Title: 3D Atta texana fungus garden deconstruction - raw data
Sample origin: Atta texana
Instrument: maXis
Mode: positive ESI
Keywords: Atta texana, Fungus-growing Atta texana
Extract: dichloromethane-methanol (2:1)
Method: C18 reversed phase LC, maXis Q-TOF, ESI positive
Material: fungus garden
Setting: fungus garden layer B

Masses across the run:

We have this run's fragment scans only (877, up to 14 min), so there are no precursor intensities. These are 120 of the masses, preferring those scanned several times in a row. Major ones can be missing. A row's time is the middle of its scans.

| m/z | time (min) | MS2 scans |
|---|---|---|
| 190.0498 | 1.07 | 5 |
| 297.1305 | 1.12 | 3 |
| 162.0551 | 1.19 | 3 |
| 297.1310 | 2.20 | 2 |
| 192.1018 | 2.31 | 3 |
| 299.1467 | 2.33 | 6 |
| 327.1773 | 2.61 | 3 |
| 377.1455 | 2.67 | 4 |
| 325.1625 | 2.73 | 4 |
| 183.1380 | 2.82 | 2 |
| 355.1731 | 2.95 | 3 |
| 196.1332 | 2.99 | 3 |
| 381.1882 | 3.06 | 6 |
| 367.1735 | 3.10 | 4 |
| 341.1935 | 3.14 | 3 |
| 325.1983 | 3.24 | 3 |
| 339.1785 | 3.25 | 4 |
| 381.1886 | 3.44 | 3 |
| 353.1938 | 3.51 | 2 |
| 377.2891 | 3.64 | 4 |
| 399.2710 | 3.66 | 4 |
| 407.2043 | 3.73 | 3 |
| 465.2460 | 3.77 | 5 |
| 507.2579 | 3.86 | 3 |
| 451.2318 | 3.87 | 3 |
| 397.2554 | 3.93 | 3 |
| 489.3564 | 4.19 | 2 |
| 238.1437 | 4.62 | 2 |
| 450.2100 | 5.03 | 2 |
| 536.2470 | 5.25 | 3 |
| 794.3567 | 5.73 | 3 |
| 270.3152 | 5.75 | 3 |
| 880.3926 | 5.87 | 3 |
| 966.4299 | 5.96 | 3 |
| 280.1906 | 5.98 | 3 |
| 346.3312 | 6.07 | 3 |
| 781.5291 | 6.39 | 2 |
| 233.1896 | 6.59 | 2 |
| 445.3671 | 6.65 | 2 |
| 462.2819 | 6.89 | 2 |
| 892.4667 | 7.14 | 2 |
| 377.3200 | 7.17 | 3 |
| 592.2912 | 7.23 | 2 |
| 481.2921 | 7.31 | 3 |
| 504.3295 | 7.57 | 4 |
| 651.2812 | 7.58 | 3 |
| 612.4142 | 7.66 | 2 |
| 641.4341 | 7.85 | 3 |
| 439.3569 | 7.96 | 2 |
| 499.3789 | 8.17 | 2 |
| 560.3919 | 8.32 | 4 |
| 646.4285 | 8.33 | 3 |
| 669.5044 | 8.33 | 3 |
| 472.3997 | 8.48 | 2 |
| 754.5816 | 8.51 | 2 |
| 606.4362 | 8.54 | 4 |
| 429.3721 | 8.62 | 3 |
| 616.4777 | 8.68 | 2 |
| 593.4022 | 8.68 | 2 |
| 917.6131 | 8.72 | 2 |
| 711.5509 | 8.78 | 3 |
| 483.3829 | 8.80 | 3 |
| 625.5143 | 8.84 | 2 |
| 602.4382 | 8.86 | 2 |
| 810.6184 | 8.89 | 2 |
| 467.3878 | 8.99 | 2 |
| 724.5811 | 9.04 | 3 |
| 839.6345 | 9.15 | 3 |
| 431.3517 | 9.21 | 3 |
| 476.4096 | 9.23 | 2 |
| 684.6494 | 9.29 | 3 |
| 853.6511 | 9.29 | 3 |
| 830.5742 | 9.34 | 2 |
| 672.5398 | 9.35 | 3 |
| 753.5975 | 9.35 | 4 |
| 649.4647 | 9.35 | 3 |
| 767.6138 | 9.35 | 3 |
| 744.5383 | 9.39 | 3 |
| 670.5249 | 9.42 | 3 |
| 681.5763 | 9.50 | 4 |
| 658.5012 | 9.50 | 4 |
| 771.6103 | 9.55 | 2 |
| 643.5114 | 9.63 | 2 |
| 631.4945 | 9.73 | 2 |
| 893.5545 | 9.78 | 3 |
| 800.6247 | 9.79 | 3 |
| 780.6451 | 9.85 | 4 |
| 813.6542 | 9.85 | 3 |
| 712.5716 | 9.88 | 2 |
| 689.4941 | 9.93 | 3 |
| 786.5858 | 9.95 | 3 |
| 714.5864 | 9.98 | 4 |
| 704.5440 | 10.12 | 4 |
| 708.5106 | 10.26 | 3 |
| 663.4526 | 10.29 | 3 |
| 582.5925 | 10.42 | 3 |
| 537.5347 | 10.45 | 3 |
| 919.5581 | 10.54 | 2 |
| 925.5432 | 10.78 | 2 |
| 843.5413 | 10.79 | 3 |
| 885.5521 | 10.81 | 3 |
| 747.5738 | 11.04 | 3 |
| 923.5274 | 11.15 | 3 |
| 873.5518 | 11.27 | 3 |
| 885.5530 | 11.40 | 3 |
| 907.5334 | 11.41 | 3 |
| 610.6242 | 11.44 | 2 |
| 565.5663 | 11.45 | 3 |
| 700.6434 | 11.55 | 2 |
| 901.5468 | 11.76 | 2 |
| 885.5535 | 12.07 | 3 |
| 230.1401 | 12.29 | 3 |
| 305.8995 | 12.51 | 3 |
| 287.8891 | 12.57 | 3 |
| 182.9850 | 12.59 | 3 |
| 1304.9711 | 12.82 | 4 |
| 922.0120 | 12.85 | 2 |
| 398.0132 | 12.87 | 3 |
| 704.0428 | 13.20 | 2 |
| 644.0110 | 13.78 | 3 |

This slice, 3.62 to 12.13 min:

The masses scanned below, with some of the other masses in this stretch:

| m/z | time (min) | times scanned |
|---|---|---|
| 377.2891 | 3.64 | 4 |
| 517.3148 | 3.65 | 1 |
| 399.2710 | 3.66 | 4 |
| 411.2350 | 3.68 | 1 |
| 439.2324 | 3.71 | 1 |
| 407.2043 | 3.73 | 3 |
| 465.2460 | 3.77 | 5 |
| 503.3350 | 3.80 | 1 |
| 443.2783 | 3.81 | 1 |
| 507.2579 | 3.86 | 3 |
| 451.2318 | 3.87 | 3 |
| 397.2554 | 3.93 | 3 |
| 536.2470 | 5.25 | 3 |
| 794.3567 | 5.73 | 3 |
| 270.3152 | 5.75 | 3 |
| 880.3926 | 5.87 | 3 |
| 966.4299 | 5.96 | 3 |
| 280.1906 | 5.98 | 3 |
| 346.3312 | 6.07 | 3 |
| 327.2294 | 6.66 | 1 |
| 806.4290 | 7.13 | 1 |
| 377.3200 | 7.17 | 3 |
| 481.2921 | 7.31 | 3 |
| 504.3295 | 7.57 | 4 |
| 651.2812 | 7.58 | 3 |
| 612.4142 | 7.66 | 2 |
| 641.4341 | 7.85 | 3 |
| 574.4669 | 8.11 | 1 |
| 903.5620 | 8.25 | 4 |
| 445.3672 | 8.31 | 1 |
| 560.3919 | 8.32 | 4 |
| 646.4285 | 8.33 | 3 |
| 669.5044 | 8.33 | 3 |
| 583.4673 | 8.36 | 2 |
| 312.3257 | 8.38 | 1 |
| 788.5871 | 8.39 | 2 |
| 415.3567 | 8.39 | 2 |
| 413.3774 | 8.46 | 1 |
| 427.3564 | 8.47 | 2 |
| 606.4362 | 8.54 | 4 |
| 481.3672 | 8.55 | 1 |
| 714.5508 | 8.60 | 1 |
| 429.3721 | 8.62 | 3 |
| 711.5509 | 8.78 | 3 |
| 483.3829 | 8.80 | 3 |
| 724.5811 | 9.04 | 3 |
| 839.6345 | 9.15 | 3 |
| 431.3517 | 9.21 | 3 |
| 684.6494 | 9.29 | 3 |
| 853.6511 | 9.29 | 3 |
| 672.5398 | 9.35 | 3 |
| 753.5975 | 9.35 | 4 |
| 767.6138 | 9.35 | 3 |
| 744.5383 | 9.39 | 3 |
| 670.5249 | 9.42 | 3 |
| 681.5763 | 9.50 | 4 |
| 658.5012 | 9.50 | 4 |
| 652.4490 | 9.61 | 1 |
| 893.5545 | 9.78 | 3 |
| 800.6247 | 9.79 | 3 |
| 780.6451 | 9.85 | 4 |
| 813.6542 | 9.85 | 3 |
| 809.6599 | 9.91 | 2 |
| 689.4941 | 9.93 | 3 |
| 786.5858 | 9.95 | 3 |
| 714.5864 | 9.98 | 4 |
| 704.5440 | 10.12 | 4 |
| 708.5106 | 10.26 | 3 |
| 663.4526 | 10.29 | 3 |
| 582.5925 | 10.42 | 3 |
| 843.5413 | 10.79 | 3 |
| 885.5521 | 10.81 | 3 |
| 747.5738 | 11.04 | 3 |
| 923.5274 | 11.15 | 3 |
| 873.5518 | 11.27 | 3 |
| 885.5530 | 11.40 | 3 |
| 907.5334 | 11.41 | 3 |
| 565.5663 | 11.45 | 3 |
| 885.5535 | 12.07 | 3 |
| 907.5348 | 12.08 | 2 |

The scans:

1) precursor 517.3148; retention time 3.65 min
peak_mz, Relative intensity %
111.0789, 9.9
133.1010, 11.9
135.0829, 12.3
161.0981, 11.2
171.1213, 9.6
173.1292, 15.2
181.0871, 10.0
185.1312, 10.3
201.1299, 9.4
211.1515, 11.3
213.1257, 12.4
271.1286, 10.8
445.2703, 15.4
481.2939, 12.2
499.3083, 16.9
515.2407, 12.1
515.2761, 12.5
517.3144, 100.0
Ion formula C30H45O7+; adduct and structure open. This scan alone may not settle the call.

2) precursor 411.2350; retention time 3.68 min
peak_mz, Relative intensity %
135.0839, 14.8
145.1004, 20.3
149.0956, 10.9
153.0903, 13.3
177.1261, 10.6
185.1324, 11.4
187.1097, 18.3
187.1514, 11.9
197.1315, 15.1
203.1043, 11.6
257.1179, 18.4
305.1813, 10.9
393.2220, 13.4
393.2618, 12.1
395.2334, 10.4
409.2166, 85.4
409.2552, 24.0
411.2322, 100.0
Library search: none. Formula: undetermined. By mass alone: 145.1004 C11H13+.

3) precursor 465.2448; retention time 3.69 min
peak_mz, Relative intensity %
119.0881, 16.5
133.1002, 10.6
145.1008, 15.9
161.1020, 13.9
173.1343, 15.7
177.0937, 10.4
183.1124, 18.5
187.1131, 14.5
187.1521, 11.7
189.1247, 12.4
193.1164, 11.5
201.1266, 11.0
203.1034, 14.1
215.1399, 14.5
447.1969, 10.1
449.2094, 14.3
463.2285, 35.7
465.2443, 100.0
Ion formula probably C23H38NaO8+.

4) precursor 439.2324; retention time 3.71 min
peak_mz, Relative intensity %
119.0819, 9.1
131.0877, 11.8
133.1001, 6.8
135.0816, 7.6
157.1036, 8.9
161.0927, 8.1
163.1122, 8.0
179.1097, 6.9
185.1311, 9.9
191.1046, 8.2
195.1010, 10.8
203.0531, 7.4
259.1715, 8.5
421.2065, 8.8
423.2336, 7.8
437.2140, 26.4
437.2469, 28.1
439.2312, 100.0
Ion formula probably C21H36NaO8+. This scan alone may not settle the call.

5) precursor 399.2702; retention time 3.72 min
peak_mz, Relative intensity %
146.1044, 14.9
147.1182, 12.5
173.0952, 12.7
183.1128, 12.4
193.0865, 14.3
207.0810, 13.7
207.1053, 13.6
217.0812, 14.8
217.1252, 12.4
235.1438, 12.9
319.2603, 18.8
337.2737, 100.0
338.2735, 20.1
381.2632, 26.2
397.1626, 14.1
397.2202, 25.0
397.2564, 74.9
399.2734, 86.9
Ion formula probably C20H40NaO6+. This scan alone may not settle the call.

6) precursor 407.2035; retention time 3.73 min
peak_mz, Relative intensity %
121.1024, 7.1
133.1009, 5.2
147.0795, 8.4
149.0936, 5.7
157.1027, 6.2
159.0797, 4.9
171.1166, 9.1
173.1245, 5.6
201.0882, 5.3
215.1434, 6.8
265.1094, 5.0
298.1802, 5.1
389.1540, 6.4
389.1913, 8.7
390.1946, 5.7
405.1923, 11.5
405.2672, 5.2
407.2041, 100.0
Ion formula probably C20H32NaO7+.

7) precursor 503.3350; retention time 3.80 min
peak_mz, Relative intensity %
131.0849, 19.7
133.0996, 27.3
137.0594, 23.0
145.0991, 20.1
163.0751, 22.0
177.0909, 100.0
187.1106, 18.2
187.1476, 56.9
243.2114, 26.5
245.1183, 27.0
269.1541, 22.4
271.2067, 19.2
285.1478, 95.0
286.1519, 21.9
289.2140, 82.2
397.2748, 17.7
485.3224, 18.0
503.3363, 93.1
Ion formula C30H47O6+; adduct and structure open. This scan alone may not settle the call.
Assigned peaks: 503.3363 C30H47O6+ precursor | 397.2748 C26H37O3+ | 285.1478 C18H21O3+ | 271.2067 C19H27O+ | 269.1541 C18H21O2+ | 245.1183 C15H17O3+ | 243.2114 C18H27+ | 187.1476 C14H19+ | 177.0909 C11H13O2+ | 163.0751 C10H11O2+ | 137.0594 C8H9O2+ | 131.0849 C10H11+

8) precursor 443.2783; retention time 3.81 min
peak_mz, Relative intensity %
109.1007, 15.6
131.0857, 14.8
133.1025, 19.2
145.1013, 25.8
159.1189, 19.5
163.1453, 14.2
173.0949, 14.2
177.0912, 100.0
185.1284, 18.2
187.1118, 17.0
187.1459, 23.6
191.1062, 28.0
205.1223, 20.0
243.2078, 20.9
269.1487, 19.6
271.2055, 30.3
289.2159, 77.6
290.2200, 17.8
Ion formula C27H39O5+; adduct and structure open. This scan alone may not settle the call.
Assigned peaks: 289.2159 C19H29O2+ | 271.2055 C19H27O+ | 205.1223 C13H17O2+ | 191.1062 C12H15O2+ | 187.1118 C13H15O+ | 177.0912 C11H13O2+ | 145.1013 C11H13+ | 131.0857 C10H11+ | 109.1007 C8H13+

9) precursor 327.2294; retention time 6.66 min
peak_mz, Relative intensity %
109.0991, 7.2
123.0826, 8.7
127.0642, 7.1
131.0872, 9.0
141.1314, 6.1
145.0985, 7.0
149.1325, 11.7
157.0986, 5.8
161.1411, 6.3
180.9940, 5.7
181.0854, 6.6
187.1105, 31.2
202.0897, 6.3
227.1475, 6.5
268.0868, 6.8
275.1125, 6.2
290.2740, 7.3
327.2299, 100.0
Ion formula probably C20H32NaO2+.

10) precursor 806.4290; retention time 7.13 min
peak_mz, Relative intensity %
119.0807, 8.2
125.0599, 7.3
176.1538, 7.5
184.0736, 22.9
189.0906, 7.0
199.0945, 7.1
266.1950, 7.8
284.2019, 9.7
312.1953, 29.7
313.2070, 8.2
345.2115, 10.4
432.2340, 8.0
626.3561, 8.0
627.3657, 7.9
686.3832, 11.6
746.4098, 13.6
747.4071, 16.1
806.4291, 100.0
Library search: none. Formula: undetermined. Losses from the precursor: C2H4O2 to 746.4098. By mass alone: 125.0599 C7H9O2+, 119.0807 C4H11N2O2+.

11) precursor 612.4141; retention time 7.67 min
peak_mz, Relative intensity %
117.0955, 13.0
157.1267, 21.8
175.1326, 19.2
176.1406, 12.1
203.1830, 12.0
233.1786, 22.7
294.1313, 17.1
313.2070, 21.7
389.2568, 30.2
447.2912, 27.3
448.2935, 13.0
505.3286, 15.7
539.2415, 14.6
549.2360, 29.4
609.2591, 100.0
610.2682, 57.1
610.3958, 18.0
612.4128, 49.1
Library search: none. Formula: undetermined.

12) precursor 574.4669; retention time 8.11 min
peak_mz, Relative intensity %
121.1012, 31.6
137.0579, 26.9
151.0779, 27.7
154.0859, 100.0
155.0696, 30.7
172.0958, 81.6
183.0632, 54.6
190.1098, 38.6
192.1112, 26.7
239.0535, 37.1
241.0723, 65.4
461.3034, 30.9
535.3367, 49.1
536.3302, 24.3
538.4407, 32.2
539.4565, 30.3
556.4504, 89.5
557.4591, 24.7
Ion formula probably C32H64NO7+. This scan alone may not settle the call.

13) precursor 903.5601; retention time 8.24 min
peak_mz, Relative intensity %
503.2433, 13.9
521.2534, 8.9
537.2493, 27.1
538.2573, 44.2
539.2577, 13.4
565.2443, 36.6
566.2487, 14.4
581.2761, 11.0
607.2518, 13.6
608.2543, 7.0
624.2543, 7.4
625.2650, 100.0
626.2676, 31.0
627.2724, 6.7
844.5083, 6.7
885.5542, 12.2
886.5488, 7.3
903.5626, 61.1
Ion formula probably C55H75N4O7+. This scan alone may not settle the call.
Assigned peaks: 903.5626 C55H75N4O7+ precursor | 885.5542 C55H73N4O6+ (H2O lost) | 625.2650 C35H37N4O7+ | 607.2518 C35H35N4O6+ | 581.2761 C34H37N4O5+ | 565.2443 C33H33N4O5+ | 537.2493 C32H33N4O4+

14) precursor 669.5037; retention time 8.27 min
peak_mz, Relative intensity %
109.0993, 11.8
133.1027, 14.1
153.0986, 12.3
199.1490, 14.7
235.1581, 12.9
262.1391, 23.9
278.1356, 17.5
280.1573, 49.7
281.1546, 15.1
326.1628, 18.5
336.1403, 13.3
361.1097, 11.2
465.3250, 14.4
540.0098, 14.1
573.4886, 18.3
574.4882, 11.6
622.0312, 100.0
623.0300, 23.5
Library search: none. Formula: undetermined.

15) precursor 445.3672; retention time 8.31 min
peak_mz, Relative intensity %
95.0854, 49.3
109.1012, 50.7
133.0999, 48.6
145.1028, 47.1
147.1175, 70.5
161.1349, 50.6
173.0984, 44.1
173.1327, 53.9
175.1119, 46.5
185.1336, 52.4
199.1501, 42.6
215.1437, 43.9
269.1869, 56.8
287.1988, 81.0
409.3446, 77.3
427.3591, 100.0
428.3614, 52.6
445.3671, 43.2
Ion formula probably C29H49O3+. This scan alone may not settle the call.

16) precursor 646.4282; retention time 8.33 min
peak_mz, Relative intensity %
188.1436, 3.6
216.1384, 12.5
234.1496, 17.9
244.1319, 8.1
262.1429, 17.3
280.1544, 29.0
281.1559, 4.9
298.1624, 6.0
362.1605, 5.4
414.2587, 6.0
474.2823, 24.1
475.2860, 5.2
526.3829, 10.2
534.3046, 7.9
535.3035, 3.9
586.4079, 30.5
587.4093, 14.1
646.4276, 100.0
Ion formula probably C35H61NNaO8+.
Assigned peaks: 646.4276 C35H61NNaO8+ precursor | 586.4079 C33H57NNaO6+ (C2H4O2 lost) | 534.3046 C27H45NNaO8+ | 474.2823 C25H41NNaO6+ | 298.1624 C13H25NNaO5+ | 280.1544 C15H22NO4+ | 262.1429 C15H20NO3+ | 234.1496 C14H20NO2+ | 216.1384 C14H18NO+ | 188.1436 C13H18N+

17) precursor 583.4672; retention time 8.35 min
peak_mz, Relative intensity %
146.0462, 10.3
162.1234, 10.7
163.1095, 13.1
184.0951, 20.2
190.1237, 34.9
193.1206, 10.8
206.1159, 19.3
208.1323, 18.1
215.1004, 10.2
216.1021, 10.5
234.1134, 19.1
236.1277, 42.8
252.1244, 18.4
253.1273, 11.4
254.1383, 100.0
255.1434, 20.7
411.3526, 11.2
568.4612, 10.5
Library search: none. Formula: undetermined. By mass alone: 162.1234 C6H16N3O2+.

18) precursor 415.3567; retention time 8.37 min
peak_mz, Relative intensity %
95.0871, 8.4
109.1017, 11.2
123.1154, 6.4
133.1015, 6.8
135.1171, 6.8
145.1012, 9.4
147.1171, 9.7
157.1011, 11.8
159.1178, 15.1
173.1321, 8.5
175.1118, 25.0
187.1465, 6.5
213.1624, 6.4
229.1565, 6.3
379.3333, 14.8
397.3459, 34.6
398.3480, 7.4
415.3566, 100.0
Ion C28H47O2+, likely [M+H]+ of C28H46O2; structure open. Class: Steroids and steroid derivatives.
Ranked candidates for C28H46O2 [M+H]+: 17% CC(C)C(C)CCC(C)C1CCC2C3C(C=O)=C4CC(O)CCC4(C)C3CCC12C | 12% 7-Ketocampesterol, CC(C)C(C)CCC(C)C1CCC2C3C(=O)C=C4CC(O)CCC4(C)C3CCC12C | 3% CCC(CCCC1CCC2C3C(=O)C=C4CC(O)CCC4(C)C3CCC12C)C(C)C | 68% not listed
Assigned peaks: 415.3566 C28H47O2+ precursor | 397.3459 C28H45O+ (H2O lost) | 175.1118 C12H15O+ | 173.1321 C13H17+ | 157.1011 C12H13+ | 147.1171 C11H15+ | 145.1012 C11H13+ | 135.1171 C10H15+ | 133.1015 C10H13+ | 109.1017 C8H13+

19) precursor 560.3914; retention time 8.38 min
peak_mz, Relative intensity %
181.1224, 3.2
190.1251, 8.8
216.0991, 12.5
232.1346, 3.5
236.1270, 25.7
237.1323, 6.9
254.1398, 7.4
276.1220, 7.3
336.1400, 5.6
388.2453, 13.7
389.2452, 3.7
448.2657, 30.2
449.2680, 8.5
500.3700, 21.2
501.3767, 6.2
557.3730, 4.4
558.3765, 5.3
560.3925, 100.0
Ion C31H55NNaO6+, likely [M+Na]+ of C31H55NO6; structure open.
Assigned peaks: 560.3925 C31H55NNaO6+ precursor | 501.3767 C29H52NNaO4+• | 500.3700 C29H51NNaO4+ (C2H4O2 lost) | 448.2657 C23H39NNaO6+ | 388.2453 C21H35NNaO4+ | 336.1400 C15H23NNaO6+ | 276.1220 C15H18NO4+ | 254.1398 C13H20NO4+ | 236.1270 C13H18NO3+ | 216.0991 C11H15NNaO2+ | 181.1224 C11H17O2+

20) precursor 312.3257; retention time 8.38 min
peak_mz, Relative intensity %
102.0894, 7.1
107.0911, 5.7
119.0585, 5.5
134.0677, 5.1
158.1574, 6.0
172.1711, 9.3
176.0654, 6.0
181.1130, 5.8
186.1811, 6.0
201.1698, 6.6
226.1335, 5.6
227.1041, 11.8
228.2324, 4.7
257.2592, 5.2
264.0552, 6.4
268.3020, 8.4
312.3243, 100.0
Ion formula probably C20H42NO+. This scan alone may not settle the call.

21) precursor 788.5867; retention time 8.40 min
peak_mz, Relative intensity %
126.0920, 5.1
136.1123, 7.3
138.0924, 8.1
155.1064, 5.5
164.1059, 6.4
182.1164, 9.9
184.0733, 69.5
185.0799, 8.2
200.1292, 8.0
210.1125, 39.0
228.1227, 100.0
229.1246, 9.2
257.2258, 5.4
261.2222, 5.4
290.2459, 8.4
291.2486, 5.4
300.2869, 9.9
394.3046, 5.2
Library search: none. Formula: undetermined. By mass alone: 136.1123 C9H14N+, 126.0920 C7H12NO+.

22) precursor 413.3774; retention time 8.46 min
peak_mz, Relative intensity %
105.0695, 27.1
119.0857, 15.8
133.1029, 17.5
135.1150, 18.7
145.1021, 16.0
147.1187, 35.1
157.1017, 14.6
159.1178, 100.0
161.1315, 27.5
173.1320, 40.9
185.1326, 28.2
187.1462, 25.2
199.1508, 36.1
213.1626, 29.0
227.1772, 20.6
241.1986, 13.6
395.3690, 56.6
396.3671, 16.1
Ion formula C29H49O+; adduct and structure open. This scan alone may not settle the call.

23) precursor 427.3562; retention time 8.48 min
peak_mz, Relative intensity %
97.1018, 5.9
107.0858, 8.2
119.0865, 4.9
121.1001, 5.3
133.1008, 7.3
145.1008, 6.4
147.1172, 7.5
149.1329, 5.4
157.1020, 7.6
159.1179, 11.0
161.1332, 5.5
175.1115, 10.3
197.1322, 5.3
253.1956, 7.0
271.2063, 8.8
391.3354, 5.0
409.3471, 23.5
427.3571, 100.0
Ion C29H47O2+, likely [M+H]+ of C29H46O2; structure open.
Assigned peaks: 427.3571 C29H47O2+ precursor | 409.3471 C29H45O+ (H2O lost) | 391.3354 C29H43+ (2 H2O lost) | 271.2063 C19H27O+ | 253.1956 C19H25+ | 197.1322 C15H17+ | 175.1115 C12H15O+ | 161.1332 C12H17+ | 157.1020 C12H13+ | 149.1329 C11H17+ | 147.1172 C11H15+ | 145.1008 C11H13+ | 133.1008 C10H13+ | 107.0858 C8H11+ | 97.1018 C7H13+

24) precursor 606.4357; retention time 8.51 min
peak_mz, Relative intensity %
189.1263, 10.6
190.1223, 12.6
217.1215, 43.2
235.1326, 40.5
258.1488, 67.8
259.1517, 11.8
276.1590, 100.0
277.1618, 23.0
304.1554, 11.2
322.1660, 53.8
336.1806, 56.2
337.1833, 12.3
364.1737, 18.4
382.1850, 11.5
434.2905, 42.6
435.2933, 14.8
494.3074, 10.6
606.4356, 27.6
Ion formula probably C35H60NO7+. This scan alone may not settle the call.
Assigned peaks: 606.4356 C35H60NO7+ precursor | 434.2905 C25H40NO5+ | 382.1850 C19H28NO7+ | 364.1737 C19H26NO6+ | 336.1806 C18H26NO5+ | 322.1660 C17H24NO5+ | 304.1554 C17H22NO4+ | 276.1590 C16H22NO3+ | 258.1488 C16H20NO2+ | 235.1326 C14H19O3+ | 217.1215 C14H17O2+ | 190.1223 C12H16NO+ | 189.1263 C13H17O+

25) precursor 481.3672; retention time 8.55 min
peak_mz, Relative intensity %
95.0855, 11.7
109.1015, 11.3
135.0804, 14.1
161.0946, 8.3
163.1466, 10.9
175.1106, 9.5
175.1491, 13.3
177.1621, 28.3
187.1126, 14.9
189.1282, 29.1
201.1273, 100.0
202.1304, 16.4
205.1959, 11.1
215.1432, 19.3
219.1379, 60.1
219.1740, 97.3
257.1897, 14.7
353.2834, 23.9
Ion C32H49O3+, likely [M+H]+ of C32H48O3; structure open.
Assigned peaks: 353.2834 C25H37O+ | 257.1897 C18H25O+ | 219.1740 C15H23O+ | 219.1379 C14H19O2+ | 215.1432 C15H19O+ | 205.1959 C15H25+ | 201.1273 C14H17O+ | 189.1282 C13H17O+ | 187.1126 C13H15O+ | 135.0804 C9H11O+ | 109.1015 C8H13+ | 95.0855 C7H11+

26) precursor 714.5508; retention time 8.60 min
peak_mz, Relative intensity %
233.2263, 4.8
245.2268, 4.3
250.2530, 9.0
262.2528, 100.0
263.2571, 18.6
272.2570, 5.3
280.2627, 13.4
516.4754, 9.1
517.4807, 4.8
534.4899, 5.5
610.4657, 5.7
A weak lead: HexCer 34:2;O3, C40H75NO9, [M+H]+.
Assigned peaks: 610.4657 C35H64NO7+ | 534.4899 C34H64NO3+ | 517.4807 C31H65O5+ | 516.4754 C34H62NO2+ | 280.2627 C18H34NO+ | 272.2570 C16H34NO2+ | 262.2528 C18H32N+ | 250.2530 C17H32N+ | 245.2268 C18H29+ | 233.2263 C17H29+

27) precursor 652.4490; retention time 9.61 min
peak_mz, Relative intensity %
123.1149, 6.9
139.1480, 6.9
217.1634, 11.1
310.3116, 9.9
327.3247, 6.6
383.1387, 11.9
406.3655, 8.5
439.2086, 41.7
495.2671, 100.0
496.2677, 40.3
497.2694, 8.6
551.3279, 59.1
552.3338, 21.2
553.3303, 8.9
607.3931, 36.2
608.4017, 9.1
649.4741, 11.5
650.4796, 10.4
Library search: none. Formula: undetermined. Losses from the precursor: C2H7N to 607.3931. By mass alone: 139.1480 C10H19+.

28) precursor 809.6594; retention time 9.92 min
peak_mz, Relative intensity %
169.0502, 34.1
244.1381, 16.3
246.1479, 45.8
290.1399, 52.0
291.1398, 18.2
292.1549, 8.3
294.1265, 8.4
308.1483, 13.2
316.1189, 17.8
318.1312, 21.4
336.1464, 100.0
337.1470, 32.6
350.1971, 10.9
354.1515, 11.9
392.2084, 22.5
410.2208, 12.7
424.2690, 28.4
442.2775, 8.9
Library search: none. Formula: undetermined.

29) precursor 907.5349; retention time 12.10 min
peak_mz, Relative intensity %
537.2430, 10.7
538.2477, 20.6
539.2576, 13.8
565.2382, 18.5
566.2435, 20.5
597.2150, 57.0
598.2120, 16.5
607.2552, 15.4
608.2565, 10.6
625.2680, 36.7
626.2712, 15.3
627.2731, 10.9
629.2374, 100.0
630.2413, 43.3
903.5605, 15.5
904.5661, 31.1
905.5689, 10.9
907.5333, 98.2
Ion formula probably C55H72N4NaO6+. This scan alone may not settle the call.
Assigned peaks: 907.5333 C55H72N4NaO6+ precursor | 597.2150 C36H32NNaO6+• | 565.2382 C39H33O4+ | 537.2430 C38H33O3+

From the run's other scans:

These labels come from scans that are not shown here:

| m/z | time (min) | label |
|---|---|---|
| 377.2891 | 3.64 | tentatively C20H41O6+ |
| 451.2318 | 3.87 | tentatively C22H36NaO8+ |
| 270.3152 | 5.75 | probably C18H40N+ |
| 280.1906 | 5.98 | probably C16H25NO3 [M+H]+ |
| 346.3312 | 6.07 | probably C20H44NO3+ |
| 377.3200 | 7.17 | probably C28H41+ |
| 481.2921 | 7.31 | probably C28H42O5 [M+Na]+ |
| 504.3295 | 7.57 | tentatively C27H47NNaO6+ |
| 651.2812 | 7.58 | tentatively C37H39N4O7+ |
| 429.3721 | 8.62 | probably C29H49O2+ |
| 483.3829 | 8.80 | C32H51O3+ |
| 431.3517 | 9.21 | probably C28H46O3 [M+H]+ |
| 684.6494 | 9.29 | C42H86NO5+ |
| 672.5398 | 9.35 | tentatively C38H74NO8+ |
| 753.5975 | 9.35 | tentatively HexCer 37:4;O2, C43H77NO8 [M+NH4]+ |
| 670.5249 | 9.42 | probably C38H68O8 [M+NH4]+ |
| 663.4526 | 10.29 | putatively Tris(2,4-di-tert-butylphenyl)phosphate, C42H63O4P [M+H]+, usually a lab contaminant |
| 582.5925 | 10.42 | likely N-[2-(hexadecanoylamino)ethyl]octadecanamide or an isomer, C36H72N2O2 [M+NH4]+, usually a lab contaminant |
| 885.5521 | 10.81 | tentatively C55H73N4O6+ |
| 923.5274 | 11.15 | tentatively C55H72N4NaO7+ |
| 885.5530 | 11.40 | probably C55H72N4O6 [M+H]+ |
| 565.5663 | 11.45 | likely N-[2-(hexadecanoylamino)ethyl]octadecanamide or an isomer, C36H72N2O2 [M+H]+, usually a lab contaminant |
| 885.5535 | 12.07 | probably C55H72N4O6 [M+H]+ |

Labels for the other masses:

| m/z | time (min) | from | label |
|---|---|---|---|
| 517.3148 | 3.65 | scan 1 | probably C30H45O7+ |
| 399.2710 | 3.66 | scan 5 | tentatively C20H40NaO6+ |
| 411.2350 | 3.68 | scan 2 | unassigned |
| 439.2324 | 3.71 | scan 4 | tentatively C21H36NaO8+ |
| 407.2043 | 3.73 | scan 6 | tentatively C20H32NaO7+ |
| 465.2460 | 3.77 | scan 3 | tentatively C23H38NaO8+ |
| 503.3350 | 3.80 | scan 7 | probably C30H47O6+ |
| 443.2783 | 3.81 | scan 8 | probably C27H39O5+ |
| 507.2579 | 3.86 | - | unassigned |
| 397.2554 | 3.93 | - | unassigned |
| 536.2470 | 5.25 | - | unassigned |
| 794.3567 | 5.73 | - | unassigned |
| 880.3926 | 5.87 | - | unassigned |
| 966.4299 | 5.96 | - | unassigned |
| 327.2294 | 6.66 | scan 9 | tentatively C20H32NaO2+ |
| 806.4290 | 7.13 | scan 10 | unassigned |
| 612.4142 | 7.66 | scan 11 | unassigned |
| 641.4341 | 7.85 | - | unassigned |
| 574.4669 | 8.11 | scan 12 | tentatively C32H64NO7+ |
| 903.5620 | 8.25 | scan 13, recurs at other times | tentatively C55H75N4O7+ (perhaps background, or a peak's tail) |
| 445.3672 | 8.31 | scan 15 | tentatively C29H49O3+ |
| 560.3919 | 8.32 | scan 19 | probably C31H55NO6 [M+Na]+ |
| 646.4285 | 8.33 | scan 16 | tentatively C35H61NNaO8+ |
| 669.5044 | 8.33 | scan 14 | unassigned |
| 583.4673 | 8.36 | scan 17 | unassigned |
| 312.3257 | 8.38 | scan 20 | tentatively C20H42NO+ |
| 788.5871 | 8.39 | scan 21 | unassigned |
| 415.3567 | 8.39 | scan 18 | probably C28H46O2 [M+H]+ |
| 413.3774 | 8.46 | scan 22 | probably C29H49O+ |
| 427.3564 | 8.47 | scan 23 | probably C29H46O2 [M+H]+ |
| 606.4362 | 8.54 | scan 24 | tentatively C35H60NO7+ |
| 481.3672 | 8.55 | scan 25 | probably C32H48O3 [M+H]+ |
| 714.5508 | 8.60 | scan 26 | tentatively HexCer 34:2;O3, C40H75NO9 [M+H]+ |
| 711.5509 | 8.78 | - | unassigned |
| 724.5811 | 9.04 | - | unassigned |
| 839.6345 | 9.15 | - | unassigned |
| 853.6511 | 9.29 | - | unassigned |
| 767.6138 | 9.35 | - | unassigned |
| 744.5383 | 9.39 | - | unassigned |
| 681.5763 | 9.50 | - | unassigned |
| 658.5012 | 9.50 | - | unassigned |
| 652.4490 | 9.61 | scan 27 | unassigned |
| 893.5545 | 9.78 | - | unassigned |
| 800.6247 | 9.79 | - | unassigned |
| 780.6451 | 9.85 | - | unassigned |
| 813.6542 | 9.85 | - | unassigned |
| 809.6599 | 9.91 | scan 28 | unassigned |
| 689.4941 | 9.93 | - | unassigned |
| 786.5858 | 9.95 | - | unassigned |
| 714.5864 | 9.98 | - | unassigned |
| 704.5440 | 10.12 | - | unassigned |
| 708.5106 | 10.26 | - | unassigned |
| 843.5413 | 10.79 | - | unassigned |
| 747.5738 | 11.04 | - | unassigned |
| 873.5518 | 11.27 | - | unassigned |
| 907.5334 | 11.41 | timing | probably [M+Na]+ of the molecule that gives 885.5530 (C55H72N4O6) |
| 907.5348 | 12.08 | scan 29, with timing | probably [M+Na]+ of the molecule that gives 885.5535 (C55H72N4O6) |

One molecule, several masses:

- At 11.40 min, 2 masses probably come from one molecule, C55H72N4O6: 885.5530 [M+H]+ and 907.5334 [M+Na]+.
- At 12.07 min, 2 masses probably come from one molecule, C55H72N4O6: 885.5535 [M+H]+ and 907.5348 [M+Na]+.